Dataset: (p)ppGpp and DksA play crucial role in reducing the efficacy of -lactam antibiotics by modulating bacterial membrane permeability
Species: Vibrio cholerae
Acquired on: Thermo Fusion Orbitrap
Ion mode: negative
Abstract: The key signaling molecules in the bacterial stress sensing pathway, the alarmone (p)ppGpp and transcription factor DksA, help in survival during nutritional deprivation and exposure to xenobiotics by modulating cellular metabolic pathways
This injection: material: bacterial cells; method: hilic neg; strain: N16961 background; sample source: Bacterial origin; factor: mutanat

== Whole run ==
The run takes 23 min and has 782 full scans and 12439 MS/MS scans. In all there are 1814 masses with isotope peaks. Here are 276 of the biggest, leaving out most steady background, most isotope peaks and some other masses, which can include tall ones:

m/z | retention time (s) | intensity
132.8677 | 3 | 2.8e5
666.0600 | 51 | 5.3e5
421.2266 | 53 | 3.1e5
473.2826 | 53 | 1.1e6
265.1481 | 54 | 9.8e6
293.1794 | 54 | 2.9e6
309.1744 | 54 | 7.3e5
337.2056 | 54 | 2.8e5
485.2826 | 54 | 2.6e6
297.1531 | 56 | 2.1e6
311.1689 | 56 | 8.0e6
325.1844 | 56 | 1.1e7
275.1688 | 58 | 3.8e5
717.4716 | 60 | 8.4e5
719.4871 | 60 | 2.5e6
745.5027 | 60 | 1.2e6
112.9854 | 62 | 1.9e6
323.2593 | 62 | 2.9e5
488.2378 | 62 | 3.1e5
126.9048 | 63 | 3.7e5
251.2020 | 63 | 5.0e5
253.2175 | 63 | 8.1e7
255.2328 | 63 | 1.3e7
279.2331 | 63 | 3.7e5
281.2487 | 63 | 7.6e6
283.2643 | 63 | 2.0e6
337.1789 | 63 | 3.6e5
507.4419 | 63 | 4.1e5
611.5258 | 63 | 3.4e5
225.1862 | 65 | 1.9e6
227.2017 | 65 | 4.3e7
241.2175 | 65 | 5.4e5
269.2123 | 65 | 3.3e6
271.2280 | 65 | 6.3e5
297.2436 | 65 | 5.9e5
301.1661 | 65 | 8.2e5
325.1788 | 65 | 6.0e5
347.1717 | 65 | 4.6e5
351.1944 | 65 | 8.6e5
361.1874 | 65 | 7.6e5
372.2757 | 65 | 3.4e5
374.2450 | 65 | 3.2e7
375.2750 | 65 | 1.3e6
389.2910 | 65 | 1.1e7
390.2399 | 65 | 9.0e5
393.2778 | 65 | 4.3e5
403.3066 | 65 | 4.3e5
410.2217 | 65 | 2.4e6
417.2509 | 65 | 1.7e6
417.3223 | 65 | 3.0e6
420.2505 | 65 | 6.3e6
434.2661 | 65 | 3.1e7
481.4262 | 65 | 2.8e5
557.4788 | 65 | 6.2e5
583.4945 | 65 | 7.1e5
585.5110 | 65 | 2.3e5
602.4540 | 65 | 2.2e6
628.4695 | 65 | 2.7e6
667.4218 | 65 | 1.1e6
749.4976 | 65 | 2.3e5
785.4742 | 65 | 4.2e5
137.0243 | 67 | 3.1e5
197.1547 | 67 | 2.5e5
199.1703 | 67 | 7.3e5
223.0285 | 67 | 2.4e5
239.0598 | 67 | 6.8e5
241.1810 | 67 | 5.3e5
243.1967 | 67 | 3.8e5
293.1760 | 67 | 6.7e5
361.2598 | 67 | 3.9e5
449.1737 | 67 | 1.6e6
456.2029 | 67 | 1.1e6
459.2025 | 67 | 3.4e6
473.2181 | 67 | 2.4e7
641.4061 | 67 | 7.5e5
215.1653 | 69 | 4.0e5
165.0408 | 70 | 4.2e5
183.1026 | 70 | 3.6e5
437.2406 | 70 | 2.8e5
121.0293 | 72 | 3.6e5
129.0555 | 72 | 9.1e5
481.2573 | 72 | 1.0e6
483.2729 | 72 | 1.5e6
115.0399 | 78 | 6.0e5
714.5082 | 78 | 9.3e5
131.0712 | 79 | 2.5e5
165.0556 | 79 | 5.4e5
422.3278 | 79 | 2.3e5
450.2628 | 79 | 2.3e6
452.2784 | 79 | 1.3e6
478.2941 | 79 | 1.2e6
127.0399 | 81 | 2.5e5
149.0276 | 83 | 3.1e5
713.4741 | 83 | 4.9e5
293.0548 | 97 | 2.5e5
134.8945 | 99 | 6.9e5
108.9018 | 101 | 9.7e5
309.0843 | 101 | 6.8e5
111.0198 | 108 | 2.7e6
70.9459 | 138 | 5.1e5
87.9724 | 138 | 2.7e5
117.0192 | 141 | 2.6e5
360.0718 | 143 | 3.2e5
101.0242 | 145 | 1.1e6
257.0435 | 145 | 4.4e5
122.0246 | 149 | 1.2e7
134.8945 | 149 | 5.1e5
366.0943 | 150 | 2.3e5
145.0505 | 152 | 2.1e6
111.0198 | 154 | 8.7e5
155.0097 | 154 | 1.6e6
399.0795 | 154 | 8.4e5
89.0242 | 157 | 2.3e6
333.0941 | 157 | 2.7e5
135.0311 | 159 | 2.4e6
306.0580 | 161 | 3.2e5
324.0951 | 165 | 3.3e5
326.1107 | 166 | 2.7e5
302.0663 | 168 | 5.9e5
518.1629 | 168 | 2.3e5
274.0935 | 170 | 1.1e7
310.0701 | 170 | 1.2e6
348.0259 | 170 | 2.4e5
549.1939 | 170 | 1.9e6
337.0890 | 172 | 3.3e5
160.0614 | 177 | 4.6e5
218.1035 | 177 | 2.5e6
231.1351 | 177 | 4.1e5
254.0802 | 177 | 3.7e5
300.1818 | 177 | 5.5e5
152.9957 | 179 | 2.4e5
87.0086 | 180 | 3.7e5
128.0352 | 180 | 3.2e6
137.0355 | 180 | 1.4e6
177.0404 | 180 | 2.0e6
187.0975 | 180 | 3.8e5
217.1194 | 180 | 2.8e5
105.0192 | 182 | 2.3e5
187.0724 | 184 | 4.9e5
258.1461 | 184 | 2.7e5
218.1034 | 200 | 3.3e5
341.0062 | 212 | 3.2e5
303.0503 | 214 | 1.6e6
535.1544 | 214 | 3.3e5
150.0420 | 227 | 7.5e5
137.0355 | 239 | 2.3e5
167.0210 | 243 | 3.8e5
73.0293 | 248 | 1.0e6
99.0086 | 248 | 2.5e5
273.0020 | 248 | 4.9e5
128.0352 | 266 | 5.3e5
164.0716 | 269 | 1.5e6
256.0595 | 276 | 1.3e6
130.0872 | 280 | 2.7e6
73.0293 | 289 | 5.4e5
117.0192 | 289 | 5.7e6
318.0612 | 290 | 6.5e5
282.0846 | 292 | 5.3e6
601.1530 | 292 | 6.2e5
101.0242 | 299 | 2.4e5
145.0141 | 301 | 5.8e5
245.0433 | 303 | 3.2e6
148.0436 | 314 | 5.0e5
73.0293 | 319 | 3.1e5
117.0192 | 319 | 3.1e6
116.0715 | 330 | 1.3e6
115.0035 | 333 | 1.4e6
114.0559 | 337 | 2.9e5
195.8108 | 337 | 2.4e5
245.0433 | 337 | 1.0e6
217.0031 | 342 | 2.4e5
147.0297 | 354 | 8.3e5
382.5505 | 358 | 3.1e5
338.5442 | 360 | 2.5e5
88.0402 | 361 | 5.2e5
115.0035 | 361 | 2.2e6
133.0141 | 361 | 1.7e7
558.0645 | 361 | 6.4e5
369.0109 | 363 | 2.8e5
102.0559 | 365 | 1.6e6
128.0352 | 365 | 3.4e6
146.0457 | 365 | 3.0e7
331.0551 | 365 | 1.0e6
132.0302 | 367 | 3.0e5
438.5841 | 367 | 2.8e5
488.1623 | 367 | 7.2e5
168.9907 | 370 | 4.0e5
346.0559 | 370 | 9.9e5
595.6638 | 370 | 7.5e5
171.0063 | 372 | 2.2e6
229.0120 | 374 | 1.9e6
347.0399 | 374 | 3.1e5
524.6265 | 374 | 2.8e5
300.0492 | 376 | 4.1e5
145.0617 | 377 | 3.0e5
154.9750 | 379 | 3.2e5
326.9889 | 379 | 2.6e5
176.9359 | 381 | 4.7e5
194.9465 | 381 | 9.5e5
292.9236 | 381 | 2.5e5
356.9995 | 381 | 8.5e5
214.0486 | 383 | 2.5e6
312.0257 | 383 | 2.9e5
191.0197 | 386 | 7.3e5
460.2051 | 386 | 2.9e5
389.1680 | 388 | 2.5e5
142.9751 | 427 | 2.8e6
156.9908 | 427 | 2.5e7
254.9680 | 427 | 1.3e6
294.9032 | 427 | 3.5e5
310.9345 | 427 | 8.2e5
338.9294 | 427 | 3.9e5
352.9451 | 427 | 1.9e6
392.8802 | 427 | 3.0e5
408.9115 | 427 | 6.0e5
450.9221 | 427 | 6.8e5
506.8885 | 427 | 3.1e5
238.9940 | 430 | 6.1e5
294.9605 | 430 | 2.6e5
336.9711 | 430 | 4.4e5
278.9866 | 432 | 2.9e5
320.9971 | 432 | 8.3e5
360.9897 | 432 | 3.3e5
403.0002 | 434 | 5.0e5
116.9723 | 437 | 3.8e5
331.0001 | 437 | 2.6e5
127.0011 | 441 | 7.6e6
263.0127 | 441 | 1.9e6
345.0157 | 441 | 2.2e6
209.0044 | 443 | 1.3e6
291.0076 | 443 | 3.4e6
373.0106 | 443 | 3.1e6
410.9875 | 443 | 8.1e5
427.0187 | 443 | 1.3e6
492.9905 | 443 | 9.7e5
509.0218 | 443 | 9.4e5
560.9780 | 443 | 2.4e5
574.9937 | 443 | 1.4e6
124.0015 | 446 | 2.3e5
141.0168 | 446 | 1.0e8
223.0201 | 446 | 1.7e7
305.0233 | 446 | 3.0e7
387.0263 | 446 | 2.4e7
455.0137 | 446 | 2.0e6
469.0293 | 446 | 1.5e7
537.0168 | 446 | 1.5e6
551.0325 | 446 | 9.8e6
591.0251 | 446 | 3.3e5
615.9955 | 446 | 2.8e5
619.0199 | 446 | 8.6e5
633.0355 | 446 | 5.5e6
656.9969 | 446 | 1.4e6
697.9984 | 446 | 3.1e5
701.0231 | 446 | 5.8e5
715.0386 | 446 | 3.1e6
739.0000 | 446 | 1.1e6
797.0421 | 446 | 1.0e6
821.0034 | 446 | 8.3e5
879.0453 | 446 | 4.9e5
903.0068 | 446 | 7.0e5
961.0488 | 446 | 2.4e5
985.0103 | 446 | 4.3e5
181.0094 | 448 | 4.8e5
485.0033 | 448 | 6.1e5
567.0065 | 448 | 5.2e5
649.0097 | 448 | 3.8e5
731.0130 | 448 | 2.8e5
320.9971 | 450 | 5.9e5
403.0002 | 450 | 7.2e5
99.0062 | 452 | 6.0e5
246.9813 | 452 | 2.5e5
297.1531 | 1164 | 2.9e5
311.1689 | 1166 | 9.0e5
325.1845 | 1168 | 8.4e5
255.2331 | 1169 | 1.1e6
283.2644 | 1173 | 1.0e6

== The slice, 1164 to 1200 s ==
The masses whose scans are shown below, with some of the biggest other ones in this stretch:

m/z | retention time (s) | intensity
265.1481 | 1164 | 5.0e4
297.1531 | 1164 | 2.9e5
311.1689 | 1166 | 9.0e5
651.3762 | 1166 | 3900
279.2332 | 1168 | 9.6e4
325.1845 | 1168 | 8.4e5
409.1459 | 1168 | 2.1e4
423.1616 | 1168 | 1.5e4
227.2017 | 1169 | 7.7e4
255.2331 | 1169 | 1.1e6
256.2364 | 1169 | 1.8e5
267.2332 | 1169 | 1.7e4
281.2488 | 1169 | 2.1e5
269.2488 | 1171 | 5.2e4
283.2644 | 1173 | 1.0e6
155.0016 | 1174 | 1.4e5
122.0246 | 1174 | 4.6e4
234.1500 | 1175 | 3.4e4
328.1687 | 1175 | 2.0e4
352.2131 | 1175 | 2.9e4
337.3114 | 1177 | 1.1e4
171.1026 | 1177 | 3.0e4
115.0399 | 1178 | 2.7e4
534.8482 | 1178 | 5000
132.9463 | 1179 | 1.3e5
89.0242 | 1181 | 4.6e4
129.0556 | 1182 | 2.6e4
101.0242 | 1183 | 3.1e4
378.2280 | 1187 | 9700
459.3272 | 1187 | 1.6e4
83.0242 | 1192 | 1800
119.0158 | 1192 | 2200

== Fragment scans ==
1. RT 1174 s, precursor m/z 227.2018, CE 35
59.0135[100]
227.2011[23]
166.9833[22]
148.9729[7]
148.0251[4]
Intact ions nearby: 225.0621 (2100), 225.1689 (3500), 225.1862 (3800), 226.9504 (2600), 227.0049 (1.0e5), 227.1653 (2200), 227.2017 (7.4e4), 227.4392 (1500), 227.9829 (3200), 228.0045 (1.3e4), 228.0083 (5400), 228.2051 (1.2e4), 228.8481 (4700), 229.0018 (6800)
C14H27O2-; most likely C14H28O2 as [M-H]-. No structure assigned. Estimated probability 0.93. Likely class: Fatty Acyls.
Candidates for C14H28O2 [M-H]-, with the chance of each:
- Dodecyl acetate, CCCCCCCCCCCCOC(C)=O 0.11
- Myristic acid, CCCCCCCCCCCCCC(=O)O 0.10
- other 0.79
Fragment ions:
- 227.2011: C14H27O2- precursor
- 59.0135: C2H3O2-

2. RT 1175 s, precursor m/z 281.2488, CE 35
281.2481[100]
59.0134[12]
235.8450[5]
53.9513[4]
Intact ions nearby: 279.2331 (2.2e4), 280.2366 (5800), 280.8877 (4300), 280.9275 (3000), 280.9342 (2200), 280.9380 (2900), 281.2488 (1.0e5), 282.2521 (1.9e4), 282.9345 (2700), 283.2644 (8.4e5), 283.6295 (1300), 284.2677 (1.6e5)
Composition C18H33O2-; not identified further. Estimated probability 0.91.
Candidates for C18H34O2 [M-H]-, with the chance of each:
- 11E-Hexadecenyl acetate, CCCCC=CCCCCCCCCCCOC(C)=O 0.08
- 7-Hexadecenyl acetate, CCCCCCCCC=CCCCCCCOC(C)=O 0.05
- other 0.87
Fragment ions:
- 281.2481: C18H33O2- precursor
- 59.0134: C2H3O2-

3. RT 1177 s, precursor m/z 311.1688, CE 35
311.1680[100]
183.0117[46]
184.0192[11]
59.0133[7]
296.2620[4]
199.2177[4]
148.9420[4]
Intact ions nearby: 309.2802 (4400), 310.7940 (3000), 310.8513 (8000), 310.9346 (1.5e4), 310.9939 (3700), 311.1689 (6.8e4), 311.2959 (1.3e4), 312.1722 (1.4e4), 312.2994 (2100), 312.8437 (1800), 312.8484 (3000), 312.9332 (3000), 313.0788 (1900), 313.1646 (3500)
C17H27O3S-; most likely C17H28O3S as [M-H]-. No structure assigned. Estimated probability 0.95. Likely class: Benzene and substituted derivatives.
Candidates for C17H28O3S [M-H]-, with the chance of each:
- 4-undecan-3-ylbenzenesulfonic acid, CCCCCCCCC(CC)c1ccc(S(=O)(=O)O)cc1 0.13
- 4-undecan-6-ylbenzenesulfonic acid, CCCCCC(CCCCC)c1ccc(S(=O)(=O)O)cc1 0.11
- C11-LAS, CCCCCCC(CCCC)c1ccc(S(=O)(=O)O)cc1 0.07
- 4-undecan-2-ylbenzenesulfonic acid, CCCCCCCCCC(C)c1ccc(S(=O)(=O)O)cc1 0.07
- other 0.62
Fragment ions:
- 311.1680: C17H27O3S- precursor
- 184.0192: C8H8O3S-•
- 183.0117: C8H7O3S-
- 59.0133: C2H3O2-

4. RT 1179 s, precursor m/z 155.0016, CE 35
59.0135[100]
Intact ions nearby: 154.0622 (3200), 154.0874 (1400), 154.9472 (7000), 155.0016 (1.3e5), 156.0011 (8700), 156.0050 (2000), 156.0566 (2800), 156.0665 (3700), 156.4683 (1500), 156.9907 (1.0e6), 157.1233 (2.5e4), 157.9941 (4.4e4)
Ion formula probably C3H7O5S-. This spectrum alone may not be enough to confirm it. Estimated probability 0.84.
Candidates for C3H8O5S [M-H]-, with the chance of each:
- LLQ, O=S(=O)(O)CC(O)CO 0.45
- 2,2-dihydroxypropane-1-sulfonic acid, CC(O)(O)CS(=O)(=O)O 0.03
- other 0.52
Fragment ions:
- 59.0135: C2H3O2- loss of CH4O3S

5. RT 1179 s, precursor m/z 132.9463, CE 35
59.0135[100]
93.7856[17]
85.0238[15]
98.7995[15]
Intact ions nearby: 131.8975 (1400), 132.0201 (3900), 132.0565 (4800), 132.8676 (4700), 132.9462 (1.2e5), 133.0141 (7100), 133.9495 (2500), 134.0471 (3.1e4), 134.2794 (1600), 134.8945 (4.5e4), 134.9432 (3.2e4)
Ion formula probably CH3Cl2O3-. This ion alone may not settle the call. Some main peaks are unassigned, so the spectrum may be mixed.

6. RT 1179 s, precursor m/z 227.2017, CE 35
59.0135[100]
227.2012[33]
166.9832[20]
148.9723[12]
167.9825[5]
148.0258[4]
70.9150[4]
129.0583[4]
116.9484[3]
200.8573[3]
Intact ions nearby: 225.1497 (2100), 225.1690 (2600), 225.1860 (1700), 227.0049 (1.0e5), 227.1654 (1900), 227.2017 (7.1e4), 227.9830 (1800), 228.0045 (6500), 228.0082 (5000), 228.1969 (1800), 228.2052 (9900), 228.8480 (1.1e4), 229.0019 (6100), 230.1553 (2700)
C14H27O2-; most likely C14H28O2 as [M-H]-. No structure assigned. Estimated probability 0.93. Likely class: Fatty Acyls.
Candidates for C14H28O2 [M-H]-, with the chance of each:
- Dodecyl acetate, CCCCCCCCCCCCOC(C)=O 0.11
- Myristic acid, CCCCCCCCCCCCCC(=O)O 0.10
- other 0.79
Fragment ions:
- 227.2012: C14H27O2- precursor
- 59.0135: C2H3O2-

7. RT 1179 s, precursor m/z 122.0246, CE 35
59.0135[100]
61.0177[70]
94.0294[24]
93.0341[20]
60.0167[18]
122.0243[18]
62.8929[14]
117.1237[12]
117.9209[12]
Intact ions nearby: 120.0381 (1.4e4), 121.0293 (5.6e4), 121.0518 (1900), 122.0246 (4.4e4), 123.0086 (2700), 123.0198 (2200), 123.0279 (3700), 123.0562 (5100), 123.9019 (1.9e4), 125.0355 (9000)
C6H4NO2-; most likely C6H5NO2 as [M-H]-. No structure assigned.

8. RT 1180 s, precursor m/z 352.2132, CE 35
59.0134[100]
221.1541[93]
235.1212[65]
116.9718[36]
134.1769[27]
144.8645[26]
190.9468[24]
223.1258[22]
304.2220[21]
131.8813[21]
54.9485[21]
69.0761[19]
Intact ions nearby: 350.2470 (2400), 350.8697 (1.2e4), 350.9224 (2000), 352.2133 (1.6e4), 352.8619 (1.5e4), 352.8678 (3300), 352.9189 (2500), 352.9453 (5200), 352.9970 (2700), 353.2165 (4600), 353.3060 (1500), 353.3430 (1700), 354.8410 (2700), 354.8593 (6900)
Formula candidates: C19H30NO5- 0.60. Top candidate: [M-H]- of C19H31NO5. Under C19H30NO5-: fragment formulas: 221.1541 C14H21O2-, 59.0134 C2H3O2-. The spectrum may be mixed.

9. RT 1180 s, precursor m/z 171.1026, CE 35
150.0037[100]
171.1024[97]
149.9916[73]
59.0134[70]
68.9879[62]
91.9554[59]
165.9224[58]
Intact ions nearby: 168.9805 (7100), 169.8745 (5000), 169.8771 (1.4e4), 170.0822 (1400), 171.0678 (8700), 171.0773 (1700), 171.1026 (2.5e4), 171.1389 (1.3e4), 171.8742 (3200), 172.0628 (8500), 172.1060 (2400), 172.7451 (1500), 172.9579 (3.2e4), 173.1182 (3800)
Ion formula probably C9H15O3-. Some main peaks are unassigned, so the spectrum may be mixed.

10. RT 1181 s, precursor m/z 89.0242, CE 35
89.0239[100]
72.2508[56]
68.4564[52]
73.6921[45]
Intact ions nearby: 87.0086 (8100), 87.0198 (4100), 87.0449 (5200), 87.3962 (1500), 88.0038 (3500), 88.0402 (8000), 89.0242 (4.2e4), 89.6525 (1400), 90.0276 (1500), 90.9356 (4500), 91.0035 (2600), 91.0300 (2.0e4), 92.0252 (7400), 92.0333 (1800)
Ion formula probably C3H5O3-. May be an in-source fragment. Some main peaks are unassigned, so the spectrum may be mixed.

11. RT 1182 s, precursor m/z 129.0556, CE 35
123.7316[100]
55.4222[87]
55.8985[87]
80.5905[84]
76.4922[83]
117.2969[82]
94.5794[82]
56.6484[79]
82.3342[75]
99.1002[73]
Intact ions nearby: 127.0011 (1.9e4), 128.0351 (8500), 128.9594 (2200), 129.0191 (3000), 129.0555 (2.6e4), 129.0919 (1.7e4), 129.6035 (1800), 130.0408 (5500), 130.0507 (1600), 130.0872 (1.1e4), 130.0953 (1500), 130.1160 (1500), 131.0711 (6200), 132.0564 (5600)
Ion formula probably C6H9O3-. This scan alone may not settle the call. Some main peaks are unassigned, so the spectrum may be mixed.

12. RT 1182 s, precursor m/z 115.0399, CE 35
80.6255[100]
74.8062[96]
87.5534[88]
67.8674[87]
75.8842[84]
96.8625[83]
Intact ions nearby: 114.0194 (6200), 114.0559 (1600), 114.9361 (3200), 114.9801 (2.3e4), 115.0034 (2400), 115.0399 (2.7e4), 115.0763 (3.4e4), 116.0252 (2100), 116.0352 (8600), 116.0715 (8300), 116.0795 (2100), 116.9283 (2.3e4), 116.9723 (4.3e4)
Composition C5H7O3-; not identified further. This scan alone may not settle the call. Some main peaks are unassigned, so the spectrum may be mixed. The spectrum may be mixed.

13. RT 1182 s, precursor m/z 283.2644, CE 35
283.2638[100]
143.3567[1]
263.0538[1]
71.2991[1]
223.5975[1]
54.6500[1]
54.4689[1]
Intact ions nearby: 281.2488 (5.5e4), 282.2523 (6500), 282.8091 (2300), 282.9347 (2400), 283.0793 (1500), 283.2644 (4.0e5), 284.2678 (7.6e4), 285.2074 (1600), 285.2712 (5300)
Ion formula probably C18H35O2-. This scan alone may not settle the call.

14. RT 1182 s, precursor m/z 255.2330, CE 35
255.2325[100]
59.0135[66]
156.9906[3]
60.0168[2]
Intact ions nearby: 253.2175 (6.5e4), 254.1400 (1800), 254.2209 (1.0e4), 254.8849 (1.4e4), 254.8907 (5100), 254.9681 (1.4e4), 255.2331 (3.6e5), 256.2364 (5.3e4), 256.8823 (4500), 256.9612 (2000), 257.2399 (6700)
C16H31O2-; most likely C16H32O2 as [M-H]-. No structure assigned. Estimated probability 0.94.
Fragment ions:
- 255.2325: C16H31O2- precursor
- 59.0135: C2H3O2-

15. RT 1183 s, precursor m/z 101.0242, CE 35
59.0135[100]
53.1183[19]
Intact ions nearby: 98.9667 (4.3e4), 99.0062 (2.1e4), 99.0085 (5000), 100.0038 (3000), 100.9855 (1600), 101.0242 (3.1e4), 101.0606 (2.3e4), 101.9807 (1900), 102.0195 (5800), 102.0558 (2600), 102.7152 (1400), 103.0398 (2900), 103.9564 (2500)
Ion formula probably C4H5O3-. This scan alone may not settle the call. Estimated probability 0.88.
Fragment ions:
- 59.0135: C2H3O2- loss of C2H2O

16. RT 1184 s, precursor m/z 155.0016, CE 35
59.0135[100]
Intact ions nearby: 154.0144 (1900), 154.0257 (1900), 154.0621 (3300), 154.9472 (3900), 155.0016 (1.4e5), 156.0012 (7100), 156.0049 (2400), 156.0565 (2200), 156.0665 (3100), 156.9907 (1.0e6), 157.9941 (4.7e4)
Ion formula probably C3H7O5S-. This spectrum alone may not be enough to confirm it. Estimated probability 0.84.
Candidates for C3H8O5S [M-H]-, with the chance of each:
- LLQ, O=S(=O)(O)CC(O)CO 0.45
- 2,2-dihydroxypropane-1-sulfonic acid, CC(O)(O)CS(=O)(=O)O 0.03
- other 0.52
Fragment ions:
- 59.0135: C2H3O2- loss of CH4O3S

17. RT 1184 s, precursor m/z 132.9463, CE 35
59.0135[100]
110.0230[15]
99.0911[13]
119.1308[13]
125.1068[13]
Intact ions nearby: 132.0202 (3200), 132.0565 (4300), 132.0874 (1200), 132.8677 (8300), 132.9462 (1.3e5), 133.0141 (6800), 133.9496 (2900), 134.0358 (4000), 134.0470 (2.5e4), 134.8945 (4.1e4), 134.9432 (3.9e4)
Ion formula probably CH3Cl2O3-. This ion alone may not settle the call. Some main peaks are unassigned, so the spectrum may be mixed.

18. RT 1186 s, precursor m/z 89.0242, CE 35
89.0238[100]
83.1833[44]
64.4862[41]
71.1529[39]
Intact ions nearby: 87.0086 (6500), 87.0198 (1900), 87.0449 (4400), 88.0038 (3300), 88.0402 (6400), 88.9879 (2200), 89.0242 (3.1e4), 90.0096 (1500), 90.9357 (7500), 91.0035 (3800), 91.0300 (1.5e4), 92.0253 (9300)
Ion formula probably C3H5O3-. May be an in-source fragment. Some main peaks are unassigned, so the spectrum may be mixed.

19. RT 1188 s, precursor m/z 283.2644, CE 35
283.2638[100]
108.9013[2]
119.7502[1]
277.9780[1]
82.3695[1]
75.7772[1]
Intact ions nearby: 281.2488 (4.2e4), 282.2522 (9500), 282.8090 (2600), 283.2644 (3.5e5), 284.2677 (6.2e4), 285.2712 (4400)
Composition C18H35O2-; not identified further. This scan alone may not settle the call.

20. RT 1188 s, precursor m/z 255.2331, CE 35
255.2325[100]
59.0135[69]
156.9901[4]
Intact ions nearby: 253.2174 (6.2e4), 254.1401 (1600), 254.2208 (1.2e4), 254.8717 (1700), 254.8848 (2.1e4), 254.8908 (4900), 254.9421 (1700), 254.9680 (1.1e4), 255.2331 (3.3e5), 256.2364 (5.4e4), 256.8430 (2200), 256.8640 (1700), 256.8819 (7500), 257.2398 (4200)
C16H31O2-; most likely C16H32O2 as [M-H]-. No structure assigned. Estimated probability 0.94. Likely class: Fatty Acyls.
Fragment ions:
- 255.2325: C16H31O2- precursor
- 59.0135: C2H3O2-

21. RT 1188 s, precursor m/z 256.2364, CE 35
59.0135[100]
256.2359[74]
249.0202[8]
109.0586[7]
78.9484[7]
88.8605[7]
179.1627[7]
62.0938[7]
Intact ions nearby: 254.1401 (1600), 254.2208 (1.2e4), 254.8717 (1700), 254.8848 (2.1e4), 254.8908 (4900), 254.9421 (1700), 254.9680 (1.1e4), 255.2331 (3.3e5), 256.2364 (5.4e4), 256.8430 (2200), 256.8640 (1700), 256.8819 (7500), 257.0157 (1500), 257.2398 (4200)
C16H31O2-; most likely C16H32O2 as [M-H]-. No structure assigned. Estimated probability 0.88. Likely class: Fatty Acyls. What was isolated is the M+1 isotope of that ion.

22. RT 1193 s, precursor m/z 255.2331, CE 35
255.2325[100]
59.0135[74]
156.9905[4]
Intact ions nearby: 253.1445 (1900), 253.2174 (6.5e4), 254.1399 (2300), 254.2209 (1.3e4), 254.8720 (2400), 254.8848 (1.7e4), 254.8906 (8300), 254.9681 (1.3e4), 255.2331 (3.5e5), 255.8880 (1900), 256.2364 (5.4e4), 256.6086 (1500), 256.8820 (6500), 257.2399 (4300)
Composition C16H31O2-; not identified further. Estimated probability 0.92.
Candidates for C16H32O2 [M-H]-, with the chance of each:
- tetradecan-2-yl acetate, CCCCCCCCCCCCC(C)OC(C)=O 0.10
- Tetradecyl acetate, CCCCCCCCCCCCCCOC(C)=O 0.06
- tetradecan-6-yl acetate, CCCCCCCCC(CCCCC)OC(C)=O 0.06
- tetradecan-7-yl acetate, CCCCCCCC(CCCCCC)OC(C)=O 0.05
- other 0.73
Fragment ions:
- 255.2325: C16H31O2- precursor
- 59.0135: C2H3O2-

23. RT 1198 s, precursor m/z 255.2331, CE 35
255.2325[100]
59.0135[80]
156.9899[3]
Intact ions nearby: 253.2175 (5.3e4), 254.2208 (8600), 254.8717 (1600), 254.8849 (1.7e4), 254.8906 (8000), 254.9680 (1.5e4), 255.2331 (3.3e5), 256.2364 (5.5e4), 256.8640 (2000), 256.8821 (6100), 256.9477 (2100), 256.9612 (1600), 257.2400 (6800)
Composition C16H31O2-; not identified further. Estimated probability 0.93.
Candidates for C16H32O2 [M-H]-, with the chance of each:
- tetradecan-2-yl acetate, CCCCCCCCCCCCC(C)OC(C)=O 0.08
- Tetradecyl acetate, CCCCCCCCCCCCCCOC(C)=O 0.06
- tetradecan-7-yl acetate, CCCCCCCC(CCCCCC)OC(C)=O 0.04
- tetradecan-6-yl acetate, CCCCCCCCC(CCCCC)OC(C)=O 0.04
- other 0.78
Fragment ions:
- 255.2325: C16H31O2- precursor
- 59.0135: C2H3O2-

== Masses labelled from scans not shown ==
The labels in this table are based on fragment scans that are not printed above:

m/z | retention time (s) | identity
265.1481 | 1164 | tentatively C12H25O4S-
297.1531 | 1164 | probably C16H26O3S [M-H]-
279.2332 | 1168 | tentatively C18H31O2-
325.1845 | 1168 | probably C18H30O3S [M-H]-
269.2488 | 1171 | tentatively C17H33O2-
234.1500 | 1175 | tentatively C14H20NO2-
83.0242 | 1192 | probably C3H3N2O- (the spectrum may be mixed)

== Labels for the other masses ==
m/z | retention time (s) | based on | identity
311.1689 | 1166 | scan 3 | probably C17H28O3S [M-H]-
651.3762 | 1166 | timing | probably [2M-H]- of the molecule that gives 325.1845 (C18H30O3S)
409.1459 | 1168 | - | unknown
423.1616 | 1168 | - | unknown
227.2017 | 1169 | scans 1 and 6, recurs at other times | probably C14H28O2 [M-H]- (perhaps background, or a peak's tail)
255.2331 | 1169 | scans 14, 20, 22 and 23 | probably C16H32O2 [M-H]-
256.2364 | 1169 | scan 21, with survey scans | probably an isotope peak of 255.2331
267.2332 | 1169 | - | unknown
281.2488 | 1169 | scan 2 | C18H33O2-
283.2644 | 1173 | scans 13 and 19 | tentatively C18H35O2-
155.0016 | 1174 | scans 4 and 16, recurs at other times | tentatively C3H7O5S- (perhaps background, or a peak's tail)
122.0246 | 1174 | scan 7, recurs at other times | probably C6H5NO2 [M-H]- (perhaps background, or a peak's tail)
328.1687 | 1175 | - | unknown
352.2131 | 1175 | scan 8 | unknown
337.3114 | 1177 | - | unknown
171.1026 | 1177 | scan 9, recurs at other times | tentatively C9H15O3- (the spectrum may be mixed) (perhaps background, or a peak's tail)
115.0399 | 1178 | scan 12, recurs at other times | probably C5H7O3- (the spectrum may be mixed) (perhaps background, or a peak's tail)
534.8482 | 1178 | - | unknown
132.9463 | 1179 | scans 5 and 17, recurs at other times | tentatively CH3Cl2O3- (the spectrum may be mixed) (perhaps background, or a peak's tail)
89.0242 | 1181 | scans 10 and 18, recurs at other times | tentatively C3H5O3- (the spectrum may be mixed) (perhaps background, or a peak's tail)
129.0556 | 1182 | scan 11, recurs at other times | tentatively C6H9O3- (the spectrum may be mixed) (perhaps background, or a peak's tail)
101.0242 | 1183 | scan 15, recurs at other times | tentatively C4H5O3- (perhaps background, or a peak's tail)
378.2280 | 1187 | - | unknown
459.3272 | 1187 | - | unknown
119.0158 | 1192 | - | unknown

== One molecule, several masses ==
- At 1168 s, 2 masses probably come from one molecule, C18H30O3S: 325.1845 [M-H]- and 651.3762 [2M-H]-.